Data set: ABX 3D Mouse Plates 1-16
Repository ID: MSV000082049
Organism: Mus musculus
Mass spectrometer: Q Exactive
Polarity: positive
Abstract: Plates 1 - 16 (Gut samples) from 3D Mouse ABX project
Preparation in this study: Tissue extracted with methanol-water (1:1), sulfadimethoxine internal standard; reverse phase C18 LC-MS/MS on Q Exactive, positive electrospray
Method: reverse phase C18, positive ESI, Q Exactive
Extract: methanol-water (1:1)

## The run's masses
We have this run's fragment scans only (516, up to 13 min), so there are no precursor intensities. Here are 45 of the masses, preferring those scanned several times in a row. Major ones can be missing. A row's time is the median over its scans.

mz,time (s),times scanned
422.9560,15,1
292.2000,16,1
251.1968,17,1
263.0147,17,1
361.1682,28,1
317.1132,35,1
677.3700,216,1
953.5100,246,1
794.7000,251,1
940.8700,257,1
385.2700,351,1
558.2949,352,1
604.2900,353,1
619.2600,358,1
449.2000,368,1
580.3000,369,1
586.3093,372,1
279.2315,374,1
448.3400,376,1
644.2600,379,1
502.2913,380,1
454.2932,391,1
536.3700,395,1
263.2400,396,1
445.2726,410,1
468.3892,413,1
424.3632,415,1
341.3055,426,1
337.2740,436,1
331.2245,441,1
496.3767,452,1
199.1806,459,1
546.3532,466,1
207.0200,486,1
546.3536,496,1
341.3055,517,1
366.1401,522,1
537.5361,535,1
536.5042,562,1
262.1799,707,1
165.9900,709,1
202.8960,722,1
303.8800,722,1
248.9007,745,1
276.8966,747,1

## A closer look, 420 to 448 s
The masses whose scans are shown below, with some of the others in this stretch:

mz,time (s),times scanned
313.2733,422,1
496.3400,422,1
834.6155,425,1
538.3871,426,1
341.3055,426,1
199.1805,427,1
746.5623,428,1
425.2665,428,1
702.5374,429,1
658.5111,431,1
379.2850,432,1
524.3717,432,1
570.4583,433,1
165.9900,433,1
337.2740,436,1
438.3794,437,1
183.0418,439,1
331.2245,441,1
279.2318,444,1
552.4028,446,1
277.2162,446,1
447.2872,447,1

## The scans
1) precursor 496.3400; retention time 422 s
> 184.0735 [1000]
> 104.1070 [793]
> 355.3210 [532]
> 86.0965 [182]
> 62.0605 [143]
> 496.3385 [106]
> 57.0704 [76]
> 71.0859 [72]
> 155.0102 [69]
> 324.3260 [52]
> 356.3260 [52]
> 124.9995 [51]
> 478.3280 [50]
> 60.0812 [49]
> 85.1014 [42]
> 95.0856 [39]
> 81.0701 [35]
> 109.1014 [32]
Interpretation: Composition C24H51NO7P+; not identified further. Class: Glycerophospholipids.
Peak assignments:
- 496.3385 precursor
- 478.3280 C24H49NO6P+ (H2O lost)
- 355.3210 C22H43O3+
- 324.3260 C21H42NO+
- 184.0735 C5H15NO4P+
- 155.0102 C3H8O5P+
- 124.9995 C2H6O4P+
- 104.1070 C5H14NO+
- 86.0965 C5H12N+
- 85.1014 C6H13+
- 71.0859 C5H11+
- 62.0605 C2H8NO+
- 60.0812 C3H10N+
- 57.0704 C4H9+

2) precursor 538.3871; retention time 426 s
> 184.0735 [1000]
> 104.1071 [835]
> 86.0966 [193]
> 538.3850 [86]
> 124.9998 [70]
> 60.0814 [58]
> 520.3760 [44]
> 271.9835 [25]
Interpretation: [M+H]+ of LPC 19:0, C27H56NO7P (rule-based lipid annotation).
Peak assignments:
- 538.3850 precursor
- 520.3760 C27H55NO6P+ (H2O lost)
- 184.0735 C5H15NO4P+
- 124.9998 C2H6O4P+
- 104.1071 C5H14NO+
- 86.0966 C5H12N+
- 60.0814 C3H10N+

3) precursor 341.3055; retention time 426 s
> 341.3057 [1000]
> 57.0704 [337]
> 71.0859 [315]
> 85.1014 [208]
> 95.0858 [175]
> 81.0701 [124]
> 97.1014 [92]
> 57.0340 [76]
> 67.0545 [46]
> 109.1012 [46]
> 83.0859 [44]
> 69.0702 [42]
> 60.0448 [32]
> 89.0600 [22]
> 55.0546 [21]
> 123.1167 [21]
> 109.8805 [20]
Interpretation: Composition C21H41O3+; not identified further. Class: Glycerolipids.
Peak assignments:
- 341.3057 precursor
- 123.1167 C9H15+
- 109.1012 C8H13+
- 97.1014 C7H13+
- 95.0858 C7H11+
- 85.1014 C6H13+
- 83.0859 C6H11+
- 81.0701 C6H9+
- 71.0859 C5H11+
- 69.0702 C5H9+
- 67.0545 C5H7+
- 57.0704 C4H9+
- 57.0340 C3H5O+
- 55.0546 C4H7+

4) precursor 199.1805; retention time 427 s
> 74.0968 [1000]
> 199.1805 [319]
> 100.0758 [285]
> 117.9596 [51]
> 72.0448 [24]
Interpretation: Likely formula C11H22N2O ([M+H]+, ion C11H23N2O+).
Possible structures for C11H22N2O [M+H]+ (probability):
- 3-cyclohexyl-1,1-diethylurea, CCN(CC)C(=O)NC1CCCCC1: 20%
- other: 80%
Peak assignments:
- 199.1805 precursor
- 100.0758 C5H10NO+ (C6H13N lost)
- 74.0968 C4H12N+

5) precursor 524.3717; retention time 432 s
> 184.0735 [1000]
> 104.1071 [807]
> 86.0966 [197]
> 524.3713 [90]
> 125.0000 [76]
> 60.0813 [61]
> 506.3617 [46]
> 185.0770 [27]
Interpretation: LPC 18:0, C26H54NO7P, [M+H]+; lysophosphatidylcholine by its class-specific fragments. The spectrum gives chain length, not branching or attachment site.
Peak assignments:
- 524.3713 precursor
- 506.3617 C26H53NO6P+ (H2O lost)
- 184.0735 C5H15NO4P+
- 125.0000 C2H6O4P+
- 104.1071 C5H14NO+
- 86.0966 C5H12N+
- 60.0813 C3H10N+

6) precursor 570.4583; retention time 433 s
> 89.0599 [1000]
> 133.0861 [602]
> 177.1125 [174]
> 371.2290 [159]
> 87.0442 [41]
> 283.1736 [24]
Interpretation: Likely formula C29H60O9 ([M+NH4]+, ion C29H64NO9+). Class: Organooxygen compounds.
Possible structures for C29H60O9 [M+NH4]+ (probability):
- CCCCCCCCCCCC(C)OCCOCCOCCOCCOCCOCCOCCOCCO: 26%
- CCCCCCCCCCCCCOCCOCCOCCOCCOCCOCCOCCOCCO: 14%
- CCCCCCCCCCC(CC)OCCOCCOCCOCCOCCOCCOCCOCCO (in silico): 4%
- CCCCCCC(CCCCCC)OCCOCCOCCOCCOCCOCCOCCOCCO (in silico): 3%
- other: 53%
Peak assignments:
- 371.2290 C16H35O9+
- 177.1125 C8H17O4+
- 133.0861 C6H13O3+
- 89.0599 C4H9O2+
- 87.0442 C4H7O2+

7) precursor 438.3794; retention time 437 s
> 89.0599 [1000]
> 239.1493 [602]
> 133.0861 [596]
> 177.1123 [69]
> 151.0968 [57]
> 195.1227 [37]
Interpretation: Likely formula C23H48O6 ([M+NH4]+, ion C23H52NO6+).
Possible structures for C23H48O6 [M+NH4]+ (probability):
- 2-[2-[2-[2-(2-tridecoxyethoxy)ethoxy]ethoxy]ethoxy]ethanol, CCCCCCCCCCCCCOCCOCCOCCOCCOCCO: 14%
- CCCCCCCCCCCC(C)OCCOCCOCCOCCOCCO (in silico): 9%
- CCCCCCCC(CCCCC)OCCOCCOCCOCCOCCO: 3%
- other: 74%
Peak assignments:
- 239.1493 C10H23O6+
- 151.0968 C6H15O4+

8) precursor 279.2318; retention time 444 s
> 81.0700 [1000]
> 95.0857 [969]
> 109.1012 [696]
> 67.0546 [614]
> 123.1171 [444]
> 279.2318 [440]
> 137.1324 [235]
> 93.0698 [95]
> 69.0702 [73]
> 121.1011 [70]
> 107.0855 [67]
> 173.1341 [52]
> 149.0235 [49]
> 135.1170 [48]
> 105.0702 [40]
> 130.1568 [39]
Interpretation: Composition C18H31O2+; not identified further.
Peak assignments:
- 279.2318 precursor
- 137.1324 C10H17+
- 135.1170 C10H15+
- 123.1171 C9H15+
- 121.1011 C9H13+
- 109.1012 C8H13+
- 107.0855 C8H11+
- 95.0857 C7H11+
- 93.0698 C7H9+
- 81.0700 C6H9+
- 69.0702 C5H9+
- 67.0546 C5H7+

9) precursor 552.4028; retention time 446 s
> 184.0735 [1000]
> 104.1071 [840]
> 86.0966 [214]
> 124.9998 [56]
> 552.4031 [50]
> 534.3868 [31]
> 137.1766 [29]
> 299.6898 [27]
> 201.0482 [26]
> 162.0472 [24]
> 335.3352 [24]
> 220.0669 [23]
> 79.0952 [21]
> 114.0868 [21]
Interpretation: Lipid: LPC 20:0 (C28H58NO7P, [M+H]+).
Peak assignments:
- 552.4031 precursor
- 184.0735 C5H15NO4P+
- 124.9998 C2H6O4P+
- 104.1071 C5H14NO+
- 86.0966 C5H12N+

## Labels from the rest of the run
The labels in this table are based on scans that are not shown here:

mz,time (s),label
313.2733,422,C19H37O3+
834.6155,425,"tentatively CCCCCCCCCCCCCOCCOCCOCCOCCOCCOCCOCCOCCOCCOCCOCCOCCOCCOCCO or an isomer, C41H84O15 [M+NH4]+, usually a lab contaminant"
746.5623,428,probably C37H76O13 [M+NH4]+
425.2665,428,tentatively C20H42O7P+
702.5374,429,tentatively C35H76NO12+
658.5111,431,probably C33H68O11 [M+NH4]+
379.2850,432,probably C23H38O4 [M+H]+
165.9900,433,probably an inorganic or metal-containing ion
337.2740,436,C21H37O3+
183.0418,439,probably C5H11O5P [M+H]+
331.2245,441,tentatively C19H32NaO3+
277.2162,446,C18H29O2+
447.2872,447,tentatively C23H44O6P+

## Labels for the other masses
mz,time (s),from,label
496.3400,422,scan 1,C24H51NO7P+
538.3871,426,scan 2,"LPC 19:0, C27H56NO7P [M+H]+"
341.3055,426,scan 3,C21H41O3+
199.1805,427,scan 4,probably C11H22N2O [M+H]+
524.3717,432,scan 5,"LPC 18:0, C26H54NO7P [M+H]+"
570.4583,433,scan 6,probably C29H60O9 [M+NH4]+
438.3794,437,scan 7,probably C23H48O6 [M+NH4]+
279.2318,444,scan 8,C18H31O2+
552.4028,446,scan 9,"LPC 20:0, C28H58NO7P [M+H]+"